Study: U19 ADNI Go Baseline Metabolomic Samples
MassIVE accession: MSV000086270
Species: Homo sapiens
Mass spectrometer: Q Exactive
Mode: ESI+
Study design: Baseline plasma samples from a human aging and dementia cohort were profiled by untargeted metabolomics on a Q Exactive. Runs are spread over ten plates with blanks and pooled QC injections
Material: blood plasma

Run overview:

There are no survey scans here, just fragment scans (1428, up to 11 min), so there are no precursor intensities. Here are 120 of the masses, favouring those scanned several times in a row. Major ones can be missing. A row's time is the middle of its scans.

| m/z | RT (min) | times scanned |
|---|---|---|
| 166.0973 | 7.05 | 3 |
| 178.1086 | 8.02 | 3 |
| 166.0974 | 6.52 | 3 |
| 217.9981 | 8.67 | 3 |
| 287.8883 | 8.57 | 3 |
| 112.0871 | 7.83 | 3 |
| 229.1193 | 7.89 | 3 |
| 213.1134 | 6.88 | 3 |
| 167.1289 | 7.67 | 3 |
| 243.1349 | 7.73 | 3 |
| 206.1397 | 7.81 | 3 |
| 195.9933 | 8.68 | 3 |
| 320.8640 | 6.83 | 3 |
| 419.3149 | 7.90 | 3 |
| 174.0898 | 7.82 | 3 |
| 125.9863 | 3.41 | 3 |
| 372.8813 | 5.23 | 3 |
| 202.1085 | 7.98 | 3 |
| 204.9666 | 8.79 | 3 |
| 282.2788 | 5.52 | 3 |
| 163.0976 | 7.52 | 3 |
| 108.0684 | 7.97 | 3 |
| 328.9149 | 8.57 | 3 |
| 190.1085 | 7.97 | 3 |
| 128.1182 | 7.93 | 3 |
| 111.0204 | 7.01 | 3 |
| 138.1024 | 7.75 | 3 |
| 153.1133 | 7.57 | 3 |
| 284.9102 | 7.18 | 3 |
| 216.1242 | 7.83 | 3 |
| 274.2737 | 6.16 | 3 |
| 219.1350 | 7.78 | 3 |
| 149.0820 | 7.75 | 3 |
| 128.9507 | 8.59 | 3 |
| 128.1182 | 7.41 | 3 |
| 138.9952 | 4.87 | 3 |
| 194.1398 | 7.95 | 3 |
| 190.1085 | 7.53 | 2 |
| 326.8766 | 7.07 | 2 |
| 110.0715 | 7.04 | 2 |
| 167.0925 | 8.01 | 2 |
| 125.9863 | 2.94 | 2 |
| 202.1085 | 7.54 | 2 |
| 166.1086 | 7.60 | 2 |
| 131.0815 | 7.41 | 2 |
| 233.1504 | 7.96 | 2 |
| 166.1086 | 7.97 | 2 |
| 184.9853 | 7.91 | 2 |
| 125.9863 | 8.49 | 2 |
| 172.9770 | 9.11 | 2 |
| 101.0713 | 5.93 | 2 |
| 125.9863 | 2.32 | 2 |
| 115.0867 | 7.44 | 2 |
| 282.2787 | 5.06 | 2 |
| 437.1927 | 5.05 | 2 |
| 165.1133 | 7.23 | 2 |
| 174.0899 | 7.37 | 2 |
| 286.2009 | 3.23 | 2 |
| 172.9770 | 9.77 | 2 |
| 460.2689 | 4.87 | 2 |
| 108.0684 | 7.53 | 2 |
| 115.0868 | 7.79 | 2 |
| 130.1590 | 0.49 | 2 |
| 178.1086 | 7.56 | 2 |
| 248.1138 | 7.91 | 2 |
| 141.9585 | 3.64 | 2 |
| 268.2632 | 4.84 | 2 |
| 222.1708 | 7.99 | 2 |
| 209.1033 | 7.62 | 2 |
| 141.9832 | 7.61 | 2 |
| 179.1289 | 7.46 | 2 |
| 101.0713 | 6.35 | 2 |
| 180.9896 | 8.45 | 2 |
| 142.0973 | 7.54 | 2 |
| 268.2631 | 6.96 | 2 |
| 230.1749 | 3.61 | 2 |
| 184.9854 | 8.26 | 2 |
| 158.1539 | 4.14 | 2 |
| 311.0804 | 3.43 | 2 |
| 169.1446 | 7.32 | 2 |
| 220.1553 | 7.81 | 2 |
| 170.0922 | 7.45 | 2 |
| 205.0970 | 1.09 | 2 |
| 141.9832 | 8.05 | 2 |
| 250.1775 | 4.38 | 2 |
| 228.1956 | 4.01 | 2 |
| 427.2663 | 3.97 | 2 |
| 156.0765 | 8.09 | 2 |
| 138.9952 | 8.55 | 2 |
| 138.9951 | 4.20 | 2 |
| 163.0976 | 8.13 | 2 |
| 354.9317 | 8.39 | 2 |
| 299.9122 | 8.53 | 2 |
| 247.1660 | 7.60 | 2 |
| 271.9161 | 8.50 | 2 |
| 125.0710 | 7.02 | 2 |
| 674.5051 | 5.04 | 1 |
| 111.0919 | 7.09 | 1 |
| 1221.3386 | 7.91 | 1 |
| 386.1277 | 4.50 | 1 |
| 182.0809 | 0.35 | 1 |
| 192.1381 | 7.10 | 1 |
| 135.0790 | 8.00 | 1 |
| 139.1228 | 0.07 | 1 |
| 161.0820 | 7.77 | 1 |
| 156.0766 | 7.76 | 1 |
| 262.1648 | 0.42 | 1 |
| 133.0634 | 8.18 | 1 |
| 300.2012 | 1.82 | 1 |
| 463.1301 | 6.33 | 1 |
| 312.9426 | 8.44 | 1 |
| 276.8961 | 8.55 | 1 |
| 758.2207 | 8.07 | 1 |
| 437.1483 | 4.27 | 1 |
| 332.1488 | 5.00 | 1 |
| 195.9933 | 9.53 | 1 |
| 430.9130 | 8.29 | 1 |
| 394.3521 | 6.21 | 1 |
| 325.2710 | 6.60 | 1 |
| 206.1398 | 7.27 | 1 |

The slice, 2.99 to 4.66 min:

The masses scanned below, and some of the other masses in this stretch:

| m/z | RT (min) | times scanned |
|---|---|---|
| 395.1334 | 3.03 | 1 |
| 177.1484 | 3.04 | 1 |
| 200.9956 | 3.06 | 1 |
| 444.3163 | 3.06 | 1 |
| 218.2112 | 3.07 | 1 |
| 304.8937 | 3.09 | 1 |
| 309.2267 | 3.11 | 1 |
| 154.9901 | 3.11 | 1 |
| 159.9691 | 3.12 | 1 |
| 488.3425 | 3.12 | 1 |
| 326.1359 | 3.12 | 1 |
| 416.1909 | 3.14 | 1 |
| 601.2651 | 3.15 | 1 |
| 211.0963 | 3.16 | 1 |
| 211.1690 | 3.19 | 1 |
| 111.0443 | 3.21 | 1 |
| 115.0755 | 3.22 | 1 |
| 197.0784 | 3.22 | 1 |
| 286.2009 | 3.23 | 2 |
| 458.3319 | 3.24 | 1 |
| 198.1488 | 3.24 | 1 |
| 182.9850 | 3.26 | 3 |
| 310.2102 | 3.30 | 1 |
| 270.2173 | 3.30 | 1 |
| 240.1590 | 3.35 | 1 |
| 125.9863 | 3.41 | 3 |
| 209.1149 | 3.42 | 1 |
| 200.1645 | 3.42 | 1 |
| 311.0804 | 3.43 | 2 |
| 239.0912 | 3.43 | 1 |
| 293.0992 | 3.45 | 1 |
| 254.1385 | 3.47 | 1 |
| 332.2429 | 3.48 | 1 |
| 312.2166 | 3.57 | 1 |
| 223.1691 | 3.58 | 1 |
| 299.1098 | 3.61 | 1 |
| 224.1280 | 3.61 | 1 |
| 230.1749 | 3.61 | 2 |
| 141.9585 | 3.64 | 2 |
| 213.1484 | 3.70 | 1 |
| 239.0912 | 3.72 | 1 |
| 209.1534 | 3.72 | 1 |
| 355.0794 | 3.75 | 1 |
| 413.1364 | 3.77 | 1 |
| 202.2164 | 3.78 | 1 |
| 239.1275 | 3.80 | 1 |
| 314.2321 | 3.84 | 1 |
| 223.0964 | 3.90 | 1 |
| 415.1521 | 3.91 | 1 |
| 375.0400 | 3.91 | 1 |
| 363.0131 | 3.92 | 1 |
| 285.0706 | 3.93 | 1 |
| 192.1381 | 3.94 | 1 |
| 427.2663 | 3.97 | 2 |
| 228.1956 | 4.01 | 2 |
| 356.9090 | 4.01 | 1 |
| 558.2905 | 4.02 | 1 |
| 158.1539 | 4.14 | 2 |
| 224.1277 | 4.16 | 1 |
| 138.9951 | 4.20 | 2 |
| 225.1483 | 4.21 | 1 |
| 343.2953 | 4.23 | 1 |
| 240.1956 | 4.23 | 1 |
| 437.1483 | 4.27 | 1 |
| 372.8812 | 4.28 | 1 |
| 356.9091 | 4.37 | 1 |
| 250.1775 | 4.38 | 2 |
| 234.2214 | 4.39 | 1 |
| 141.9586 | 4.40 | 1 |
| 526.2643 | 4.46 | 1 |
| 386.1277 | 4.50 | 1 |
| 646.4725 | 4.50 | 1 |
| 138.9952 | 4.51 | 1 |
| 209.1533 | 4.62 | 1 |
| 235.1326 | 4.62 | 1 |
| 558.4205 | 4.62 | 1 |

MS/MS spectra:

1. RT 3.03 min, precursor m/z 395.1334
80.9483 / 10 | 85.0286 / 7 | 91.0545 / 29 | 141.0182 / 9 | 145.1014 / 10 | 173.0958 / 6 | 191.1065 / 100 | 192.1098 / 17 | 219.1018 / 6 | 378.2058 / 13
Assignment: Composition C19H23O9+; not identified further. Estimated probability 0.92.
Peak assignments:
- m/z 85.0286 C4H5O2+
- m/z 91.0545 C7H7+
- m/z 141.0182 C6H5O4+
- m/z 145.1014 C11H13+
- m/z 173.0958 C12H13O+
- m/z 191.1065 C12H15O2+
- m/z 219.1018 C13H15O3+ loss of C6H8O6
Candidates for C19H24O10 [M+H-H2O]+, with the chance of each:
- CC(Cc1ccc(C(C)C(=O)OC2OC(C(=O)O)C(O)C(O)C2O)cc1)C(=O)O: 0.30
- other: 0.70

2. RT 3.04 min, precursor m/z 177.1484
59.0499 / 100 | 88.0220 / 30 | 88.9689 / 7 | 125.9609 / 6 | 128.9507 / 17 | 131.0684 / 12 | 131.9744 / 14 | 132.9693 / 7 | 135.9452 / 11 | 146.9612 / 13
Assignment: Best ion formula, uncertain: C9H21O3+. Estimated probability 0.85. Likely class: Organooxygen compounds.
Peak assignments:
- m/z 59.0499 C3H7O+ loss of C6H14O2

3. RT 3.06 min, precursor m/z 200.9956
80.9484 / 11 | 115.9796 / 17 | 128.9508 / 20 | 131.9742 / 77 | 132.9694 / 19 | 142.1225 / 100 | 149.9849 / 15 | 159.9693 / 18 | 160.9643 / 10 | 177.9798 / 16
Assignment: Likely inorganic or metal-containing ion. Estimated probability 0.80.

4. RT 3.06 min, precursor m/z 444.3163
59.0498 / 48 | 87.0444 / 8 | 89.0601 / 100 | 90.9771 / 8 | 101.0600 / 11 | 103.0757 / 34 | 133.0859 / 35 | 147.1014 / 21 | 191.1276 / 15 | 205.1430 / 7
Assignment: C20H46NO9+; most likely C20H42O9 as [M+NH4]+. No structure assigned. Estimated probability 0.97.
Peak assignments:
- m/z 59.0498 C3H7O+
- m/z 87.0444 C4H7O2+
- m/z 89.0601 C4H9O2+
- m/z 101.0600 C5H9O2+
- m/z 103.0757 C5H11O2+
- m/z 133.0859 C6H13O3+
- m/z 147.1014 C7H15O3+
- m/z 191.1276 C9H19O4+
- m/z 205.1430 C10H21O4+

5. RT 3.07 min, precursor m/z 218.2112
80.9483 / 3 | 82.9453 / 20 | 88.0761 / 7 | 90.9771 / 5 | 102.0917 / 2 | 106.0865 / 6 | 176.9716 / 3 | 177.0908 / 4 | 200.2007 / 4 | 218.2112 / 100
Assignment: Composition C12H28NO2+; not identified further.

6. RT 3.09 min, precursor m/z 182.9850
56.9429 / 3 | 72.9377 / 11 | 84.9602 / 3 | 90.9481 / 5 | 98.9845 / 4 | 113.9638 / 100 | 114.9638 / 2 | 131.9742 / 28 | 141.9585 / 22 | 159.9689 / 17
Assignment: Likely inorganic or metal-containing ion. Estimated probability 0.80.

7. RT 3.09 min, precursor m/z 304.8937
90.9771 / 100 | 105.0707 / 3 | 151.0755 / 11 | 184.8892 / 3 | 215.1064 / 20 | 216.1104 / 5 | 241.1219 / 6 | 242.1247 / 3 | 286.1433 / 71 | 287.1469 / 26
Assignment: Likely inorganic or metal-containing ion. A better scan would help confirm this. Estimated probability 0.77.

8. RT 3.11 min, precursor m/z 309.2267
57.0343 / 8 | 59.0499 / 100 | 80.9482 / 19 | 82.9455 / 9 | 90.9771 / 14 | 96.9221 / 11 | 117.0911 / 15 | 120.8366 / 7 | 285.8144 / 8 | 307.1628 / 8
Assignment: Tentatively PPG (5), CC(O)COC(C)COC(C)COC(C)COC(C)CO (C15H32O6, [M+H]+). Estimated probability 0.63. Likely class: Organooxygen compounds.
Peak assignments:
- m/z 57.0343 C3H5O+
- m/z 59.0499 C3H7O+
- m/z 117.0911 C6H13O2+ loss of C9H20O4
Candidates for C15H32O6 [M+H]+, with the chance of each:
- PPG (5), CC(O)COC(C)COC(C)COC(C)COC(C)CO: 0.63
- CC(O)COCC(C)OC(C)COCC(C)OC(C)CO: 0.05
- other: 0.32

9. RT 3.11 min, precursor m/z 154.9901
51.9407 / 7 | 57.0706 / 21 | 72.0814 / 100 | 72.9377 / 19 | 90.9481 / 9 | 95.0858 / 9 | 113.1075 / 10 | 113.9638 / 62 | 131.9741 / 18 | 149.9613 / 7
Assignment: Reads as iron adduct ion (FeC4H7N2O+). Estimated probability 0.94.

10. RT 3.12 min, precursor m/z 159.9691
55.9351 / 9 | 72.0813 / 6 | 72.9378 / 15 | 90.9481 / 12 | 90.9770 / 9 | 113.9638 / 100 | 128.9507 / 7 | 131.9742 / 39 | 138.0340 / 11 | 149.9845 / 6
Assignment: Likely inorganic or metal-containing ion. Estimated probability 0.80.

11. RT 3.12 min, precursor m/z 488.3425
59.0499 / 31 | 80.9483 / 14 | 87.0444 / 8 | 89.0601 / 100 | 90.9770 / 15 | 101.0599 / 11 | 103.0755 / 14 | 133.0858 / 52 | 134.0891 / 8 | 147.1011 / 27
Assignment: C22H50NO10+; most likely C22H46O10 as [M+NH4]+. No structure assigned. Estimated probability 0.96.
Peak assignments:
- m/z 59.0499 C3H7O+
- m/z 87.0444 C4H7O2+
- m/z 89.0601 C4H9O2+
- m/z 101.0599 C5H9O2+
- m/z 103.0755 C5H11O2+
- m/z 133.0858 C6H13O3+
- m/z 147.1011 C7H15O3+
Candidates for C22H46O10 [M+NH4]+, with the chance of each:
- CCCOCCOCCOCCOCCOCCOCCOCCOCCOCCOC: 0.28
- COCCOCCOCCOCCOCCOCCOCCOCCOCCOC(C)C: 0.11
- other: 0.61

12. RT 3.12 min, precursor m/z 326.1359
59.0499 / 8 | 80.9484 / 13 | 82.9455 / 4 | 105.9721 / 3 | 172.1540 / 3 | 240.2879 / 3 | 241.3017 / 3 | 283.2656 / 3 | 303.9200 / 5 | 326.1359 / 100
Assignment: Composition C17H21NNaO4+; not identified further. Another ion of the same compound would help confirm this.

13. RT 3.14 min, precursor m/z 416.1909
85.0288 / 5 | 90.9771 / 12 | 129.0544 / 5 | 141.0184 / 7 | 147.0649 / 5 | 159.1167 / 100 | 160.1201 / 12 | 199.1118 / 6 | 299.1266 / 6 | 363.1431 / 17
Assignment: C19H30NO9+; most likely C19H26O9 as [M+NH4]+. No structure assigned. Estimated probability 0.94.
Peak assignments:
- m/z 85.0288 C4H5O2+
- m/z 129.0544 C6H9O3+
- m/z 141.0184 C6H5O4+
- m/z 147.0649 C6H11O4+
- m/z 159.1167 C12H15+
- m/z 199.1118 C14H15O+
- m/z 363.1431 C19H23O7+ loss of 2 H2O + NH3

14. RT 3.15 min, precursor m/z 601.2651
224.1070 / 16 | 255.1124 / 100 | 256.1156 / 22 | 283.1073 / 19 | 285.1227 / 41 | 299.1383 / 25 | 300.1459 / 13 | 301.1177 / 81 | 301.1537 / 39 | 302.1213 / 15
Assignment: C33H37N4O7+; most likely C33H36N4O7 as [M+H]+. No structure assigned. Estimated probability 0.96.
Peak assignments:
- m/z 224.1070 C15H14NO+
- m/z 255.1124 C15H15N2O2+
- m/z 283.1073 C16H15N2O3+
- m/z 285.1227 C16H17N2O3+
- m/z 299.1383 C17H19N2O3+
- m/z 301.1177 C16H17N2O4+

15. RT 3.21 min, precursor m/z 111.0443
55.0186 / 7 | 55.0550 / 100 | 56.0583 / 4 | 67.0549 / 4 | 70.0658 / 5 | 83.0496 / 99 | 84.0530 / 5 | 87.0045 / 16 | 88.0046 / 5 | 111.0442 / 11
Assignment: Composition C6H7O2+; not identified further. May be an in-source fragment. Estimated probability 1.00.
Peak assignments:
- m/z 55.0186 C3H3O+ loss of C3H4O
- m/z 55.0550 C4H7+ loss of C2O2
- m/z 67.0549 C5H7+ loss of CO2
- m/z 83.0496 C5H7O+ loss of CO
- m/z 111.0442 C6H7O2+ precursor

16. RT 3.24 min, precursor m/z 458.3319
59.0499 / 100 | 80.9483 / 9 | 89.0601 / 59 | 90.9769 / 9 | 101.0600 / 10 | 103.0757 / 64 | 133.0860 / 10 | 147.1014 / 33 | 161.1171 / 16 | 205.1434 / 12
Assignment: C21H48NO9+; most likely C21H44O9 as [M+NH4]+. No structure assigned. Estimated probability 0.95.
Peak assignments:
- m/z 59.0499 C3H7O+
- m/z 89.0601 C4H9O2+
- m/z 101.0600 C5H9O2+
- m/z 103.0757 C5H11O2+
- m/z 133.0860 C6H13O3+
- m/z 147.1014 C7H15O3+
- m/z 161.1171 C8H17O3+
- m/z 205.1434 C10H21O4+
Candidates for C21H44O9 [M+NH4]+, with the chance of each:
- CCCCOCCOCCOCCOCCOCCOCCOCCOCCOC: 0.17
- other: 0.83

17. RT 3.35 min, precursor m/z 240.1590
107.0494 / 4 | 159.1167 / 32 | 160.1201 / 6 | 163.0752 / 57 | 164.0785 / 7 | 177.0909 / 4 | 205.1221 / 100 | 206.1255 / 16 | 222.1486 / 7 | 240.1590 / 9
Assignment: Composition C13H22NO3+; not identified further. Estimated probability 1.00.
Peak assignments:
- m/z 107.0494 C7H7O+ loss of C6H15NO2
- m/z 159.1167 C12H15+
- m/z 163.0752 C10H11O2+
- m/z 177.0909 C11H13O2+
- m/z 205.1221 C13H17O2+ loss of H2O + NH3
- m/z 222.1486 C13H20NO2+ loss of H2O
- m/z 240.1590 C13H22NO3+ precursor

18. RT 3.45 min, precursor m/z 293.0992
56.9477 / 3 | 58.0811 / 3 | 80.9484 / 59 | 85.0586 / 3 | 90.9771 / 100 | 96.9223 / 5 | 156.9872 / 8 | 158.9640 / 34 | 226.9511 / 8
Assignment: Likely inorganic or metal-containing ion. Estimated probability 0.80.

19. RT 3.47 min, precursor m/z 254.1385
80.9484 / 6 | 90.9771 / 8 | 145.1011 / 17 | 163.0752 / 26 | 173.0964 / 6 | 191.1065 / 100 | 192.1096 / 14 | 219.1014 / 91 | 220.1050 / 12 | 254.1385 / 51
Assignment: C13H16O4, seen as [M+NH4]+; assigned to Ibuprofen carboxy acid, CC(Cc1ccc(C(C)C(=O)O)cc1)C(=O)O. Estimated probability 0.91.
Peak assignments:
- m/z 145.1011 C11H13+ loss of C2H7NO4
- m/z 163.0752 C10H11O2+ loss of C3H9NO2
- m/z 173.0964 C12H13O+
- m/z 191.1065 C12H15O2+ loss of CH5NO2
- m/z 219.1014 C13H15O3+ loss of H2O + NH3
- m/z 254.1385 C13H20NO4+ precursor
Candidates for C13H16O4 [M+NH4]+, with the chance of each:
- Ibuprofen carboxy acid, CC(Cc1ccc(C(C)C(=O)O)cc1)C(=O)O: 0.91
- other: 0.09

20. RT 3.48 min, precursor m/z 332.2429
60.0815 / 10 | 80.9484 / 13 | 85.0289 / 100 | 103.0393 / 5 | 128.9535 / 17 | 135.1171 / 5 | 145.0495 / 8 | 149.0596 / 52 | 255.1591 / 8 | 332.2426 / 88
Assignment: Lipid: CAR 10:0;O (C17H33NO5, [M+H]+).
Peak assignments:
- m/z 60.0815 C3H10N+
- m/z 85.0289 C4H5O2+
- m/z 103.0393 C4H7O3+
- m/z 135.1171 C10H15+
- m/z 145.0495 C6H9O4+ loss of C11H25NO
- m/z 149.0596 C9H9O2+
- m/z 255.1591 C14H23O4+
- m/z 332.2426 C17H34NO5+ precursor

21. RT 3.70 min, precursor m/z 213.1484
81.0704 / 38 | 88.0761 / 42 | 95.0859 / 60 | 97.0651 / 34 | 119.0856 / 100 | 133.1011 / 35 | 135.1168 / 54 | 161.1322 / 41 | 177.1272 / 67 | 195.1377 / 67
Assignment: Composition C12H21O3+; not identified further. Estimated probability 0.99.
Peak assignments:
- m/z 81.0704 C6H9+ loss of C6H12O3
- m/z 95.0859 C7H11+ loss of C5H10O3
- m/z 97.0651 C6H9O+ loss of C6H12O2
- m/z 119.0856 C9H11+
- m/z 133.1011 C10H13+
- m/z 135.1168 C10H15+ loss of C2H6O3
- m/z 177.1272 C12H17O+ loss of 2 H2O
- m/z 195.1377 C12H19O2+ loss of H2O

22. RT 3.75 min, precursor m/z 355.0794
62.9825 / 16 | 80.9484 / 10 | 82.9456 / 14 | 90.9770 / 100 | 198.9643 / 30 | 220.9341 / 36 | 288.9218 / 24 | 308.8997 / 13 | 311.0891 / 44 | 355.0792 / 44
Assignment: Mass differences fit CO2 to 311.0891.

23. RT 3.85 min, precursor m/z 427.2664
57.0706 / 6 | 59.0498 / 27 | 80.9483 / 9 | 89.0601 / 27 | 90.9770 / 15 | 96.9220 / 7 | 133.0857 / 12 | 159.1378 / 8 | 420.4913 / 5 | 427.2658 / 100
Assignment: C21H40NaO7+; most likely C21H40O7 as [M+Na]+. No structure assigned. Another ion of the same compound would help confirm this. Estimated probability 0.91.
Peak assignments:
- m/z 57.0706 C4H9+
- m/z 59.0498 C3H7O+
- m/z 89.0601 C4H9O2+
- m/z 133.0857 C6H13O3+
- m/z 159.1378 C9H19O2+
- m/z 427.2658 C21H40NaO7+ precursor

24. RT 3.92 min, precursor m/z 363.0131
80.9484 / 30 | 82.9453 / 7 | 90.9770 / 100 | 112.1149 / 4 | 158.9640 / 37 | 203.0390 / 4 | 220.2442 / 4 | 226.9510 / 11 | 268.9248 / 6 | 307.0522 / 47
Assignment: Likely inorganic or metal-containing ion. Estimated probability 0.65.

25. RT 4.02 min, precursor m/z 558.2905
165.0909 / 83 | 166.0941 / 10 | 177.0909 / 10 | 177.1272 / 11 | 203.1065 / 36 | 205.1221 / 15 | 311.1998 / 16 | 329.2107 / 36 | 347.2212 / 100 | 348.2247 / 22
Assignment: C27H44NO11+; most likely C27H40O11 as [M+NH4]+. No structure assigned. Estimated probability 0.98.
Peak assignments:
- m/z 165.0909 C10H13O2+
- m/z 177.0909 C11H13O2+
- m/z 177.1272 C12H17O+
- m/z 203.1065 C13H15O2+
- m/z 205.1221 C13H17O2+
- m/z 329.2107 C21H29O3+
- m/z 347.2212 C21H31O4+

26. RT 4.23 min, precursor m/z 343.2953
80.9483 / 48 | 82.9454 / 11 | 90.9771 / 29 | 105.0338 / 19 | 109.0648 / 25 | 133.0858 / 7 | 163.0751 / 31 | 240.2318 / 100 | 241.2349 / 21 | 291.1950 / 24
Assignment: Composition C19H39N2O3+; not identified further. Estimated probability 0.99.
Peak assignments:
- m/z 105.0338 C7H5O+
- m/z 109.0648 C7H9O+
- m/z 163.0751 C10H11O2+
- m/z 240.2318 C15H30NO+ loss of C4H9NO2

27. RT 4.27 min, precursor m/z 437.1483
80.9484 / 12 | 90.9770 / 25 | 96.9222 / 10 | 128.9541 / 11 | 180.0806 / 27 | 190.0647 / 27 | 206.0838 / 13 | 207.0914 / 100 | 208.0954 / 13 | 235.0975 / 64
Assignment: C22H21ClN6O2, seen as [M+H]+; assigned to Losartan carboxylic acid, CCCCc1nc(Cl)c(C(=O)O)n1Cc1ccc(-c2ccccc2-c2nn[nH]n2)cc1. Estimated probability 0.99.
Peak assignments:
- m/z 180.0806 C13H10N+
- m/z 190.0647 C14H8N+
- m/z 206.0838 C14H10N2+•
- m/z 207.0914 C14H11N2+
- m/z 235.0975 C14H11N4+ from *Cc1ccc(-c2ccccc2-c2nn[nH]n2)cc1
Candidates for C22H21ClN6O2 [M+H]+, with the chance of each:
- Losartan carboxylic acid, CCCCc1nc(Cl)c(C(=O)O)n1Cc1ccc(-c2ccccc2-c2nn[nH]n2)cc1: 0.99
- other: 0.01

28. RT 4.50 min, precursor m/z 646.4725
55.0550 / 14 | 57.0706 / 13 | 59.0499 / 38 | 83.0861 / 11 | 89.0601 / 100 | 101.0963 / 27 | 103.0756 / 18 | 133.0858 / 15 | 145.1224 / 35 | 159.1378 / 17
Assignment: C31H68NO12+; most likely C31H64O12 as [M+NH4]+. No structure assigned. Estimated probability 0.97.
Peak assignments:
- m/z 55.0550 C4H7+
- m/z 57.0706 C4H9+
- m/z 59.0499 C3H7O+
- m/z 83.0861 C6H11+
- m/z 89.0601 C4H9O2+
- m/z 101.0963 C6H13O+
- m/z 103.0756 C5H11O2+
- m/z 133.0858 C6H13O3+
- m/z 145.1224 C8H17O2+
- m/z 159.1378 C9H19O2+

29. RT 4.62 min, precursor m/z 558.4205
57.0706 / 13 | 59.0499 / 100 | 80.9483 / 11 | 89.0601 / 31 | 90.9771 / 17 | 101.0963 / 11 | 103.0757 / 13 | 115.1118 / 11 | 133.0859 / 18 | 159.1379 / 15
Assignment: C27H60NO10+; most likely C27H56O10 as [M+NH4]+. No structure assigned. Estimated probability 0.92.
Peak assignments:
- m/z 57.0706 C4H9+
- m/z 59.0499 C3H7O+
- m/z 89.0601 C4H9O2+
- m/z 101.0963 C6H13O+
- m/z 103.0757 C5H11O2+
- m/z 115.1118 C7H15O+
- m/z 133.0859 C6H13O3+
- m/z 159.1379 C9H19O2+

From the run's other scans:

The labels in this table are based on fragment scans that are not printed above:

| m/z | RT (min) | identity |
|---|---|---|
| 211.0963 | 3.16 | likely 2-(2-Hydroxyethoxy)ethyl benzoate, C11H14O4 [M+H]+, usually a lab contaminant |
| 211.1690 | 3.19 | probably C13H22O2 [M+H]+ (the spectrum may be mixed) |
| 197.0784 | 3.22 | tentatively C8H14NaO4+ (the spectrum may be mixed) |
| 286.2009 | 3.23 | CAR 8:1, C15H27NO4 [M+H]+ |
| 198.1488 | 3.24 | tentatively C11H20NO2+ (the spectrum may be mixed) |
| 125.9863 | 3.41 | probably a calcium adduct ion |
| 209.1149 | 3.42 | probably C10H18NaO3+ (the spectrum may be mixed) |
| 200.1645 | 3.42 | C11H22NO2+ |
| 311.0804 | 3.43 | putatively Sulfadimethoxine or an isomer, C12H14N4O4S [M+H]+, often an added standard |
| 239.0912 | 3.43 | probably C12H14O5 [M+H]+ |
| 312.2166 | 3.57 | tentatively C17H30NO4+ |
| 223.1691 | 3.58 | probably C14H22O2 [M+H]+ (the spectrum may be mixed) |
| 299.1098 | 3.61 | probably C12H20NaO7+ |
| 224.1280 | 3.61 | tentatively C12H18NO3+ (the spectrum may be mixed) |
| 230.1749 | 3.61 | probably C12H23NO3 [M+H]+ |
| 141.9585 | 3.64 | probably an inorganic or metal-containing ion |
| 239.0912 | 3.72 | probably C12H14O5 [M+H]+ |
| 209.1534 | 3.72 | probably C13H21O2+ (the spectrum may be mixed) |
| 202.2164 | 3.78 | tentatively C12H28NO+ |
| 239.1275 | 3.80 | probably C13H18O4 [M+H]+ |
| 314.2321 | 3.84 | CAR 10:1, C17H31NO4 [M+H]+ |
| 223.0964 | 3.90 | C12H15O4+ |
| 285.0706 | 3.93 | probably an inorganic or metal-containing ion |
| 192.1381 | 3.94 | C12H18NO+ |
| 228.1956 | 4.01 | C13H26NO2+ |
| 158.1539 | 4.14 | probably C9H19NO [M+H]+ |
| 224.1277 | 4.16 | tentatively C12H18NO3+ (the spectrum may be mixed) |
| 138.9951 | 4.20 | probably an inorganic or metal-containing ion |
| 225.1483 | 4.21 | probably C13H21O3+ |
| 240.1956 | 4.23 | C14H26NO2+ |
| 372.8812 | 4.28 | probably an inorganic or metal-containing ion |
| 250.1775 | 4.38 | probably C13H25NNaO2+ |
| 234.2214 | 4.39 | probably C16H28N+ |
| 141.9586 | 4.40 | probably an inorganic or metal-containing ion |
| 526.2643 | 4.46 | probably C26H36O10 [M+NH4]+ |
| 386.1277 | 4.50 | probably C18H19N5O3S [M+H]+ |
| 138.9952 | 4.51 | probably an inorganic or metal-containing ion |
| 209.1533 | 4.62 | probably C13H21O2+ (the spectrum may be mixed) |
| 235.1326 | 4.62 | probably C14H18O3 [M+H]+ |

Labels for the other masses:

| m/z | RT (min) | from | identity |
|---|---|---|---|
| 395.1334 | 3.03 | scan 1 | C19H23O9+ |
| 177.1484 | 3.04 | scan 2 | tentatively C9H21O3+ |
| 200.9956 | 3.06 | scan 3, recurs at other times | probably an inorganic or metal-containing ion (perhaps background, or a peak's tail) |
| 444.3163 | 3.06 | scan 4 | probably C20H42O9 [M+NH4]+ |
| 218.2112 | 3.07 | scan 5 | probably C12H28NO2+ |
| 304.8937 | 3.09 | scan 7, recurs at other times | probably an inorganic or metal-containing ion (perhaps background, or a peak's tail) |
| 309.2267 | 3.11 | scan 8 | tentatively PPG (5), C15H32O6 [M+H]+, usually a lab contaminant |
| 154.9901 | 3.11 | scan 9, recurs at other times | probably an iron adduct ion (perhaps background, or a peak's tail) |
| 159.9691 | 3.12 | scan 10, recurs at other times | probably an inorganic or metal-containing ion (perhaps background, or a peak's tail) |
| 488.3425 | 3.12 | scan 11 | probably C22H46O10 [M+NH4]+ |
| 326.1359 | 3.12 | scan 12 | probably C17H21NNaO4+ |
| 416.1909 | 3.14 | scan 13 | probably C19H26O9 [M+NH4]+ |
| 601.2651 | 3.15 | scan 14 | probably C33H36N4O7 [M+H]+ |
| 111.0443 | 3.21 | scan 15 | C6H7O2+ |
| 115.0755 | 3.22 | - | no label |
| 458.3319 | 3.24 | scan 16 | probably C21H44O9 [M+NH4]+ |
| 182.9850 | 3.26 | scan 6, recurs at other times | probably an inorganic or metal-containing ion (perhaps background, or a peak's tail) |
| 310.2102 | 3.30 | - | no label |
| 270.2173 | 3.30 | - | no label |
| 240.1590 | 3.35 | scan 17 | C13H22NO3+ |
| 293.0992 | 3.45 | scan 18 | probably an inorganic or metal-containing ion |
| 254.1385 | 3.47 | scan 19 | Ibuprofen carboxy acid, C13H16O4 [M+NH4]+ |
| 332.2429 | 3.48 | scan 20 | CAR 10:0;O, C17H33NO5 [M+H]+ |
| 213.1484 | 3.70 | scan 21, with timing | probably [M+H-NH3]+ of the molecule that gives 230.1749 (C12H23NO3) |
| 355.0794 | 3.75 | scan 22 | no label |
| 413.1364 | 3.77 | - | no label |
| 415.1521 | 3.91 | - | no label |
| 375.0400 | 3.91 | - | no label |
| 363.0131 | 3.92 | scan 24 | probably an inorganic or metal-containing ion |
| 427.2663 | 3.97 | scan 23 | probably C21H40O7 [M+Na]+ |
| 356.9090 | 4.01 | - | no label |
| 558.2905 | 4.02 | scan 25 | probably C27H40O11 [M+NH4]+ |
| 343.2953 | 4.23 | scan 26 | C19H39N2O3+ |
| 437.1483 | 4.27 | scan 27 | Losartan carboxylic acid, C22H21ClN6O2 [M+H]+ |
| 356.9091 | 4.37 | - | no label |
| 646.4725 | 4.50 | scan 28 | probably C31H64O12 [M+NH4]+ |
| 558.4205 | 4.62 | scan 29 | probably C27H56O10 [M+NH4]+ |

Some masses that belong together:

- At 3.61 min, 2 masses probably come from one molecule, C12H23NO3: 230.1749 [M+H]+ and 213.1484 [M+H-NH3]+.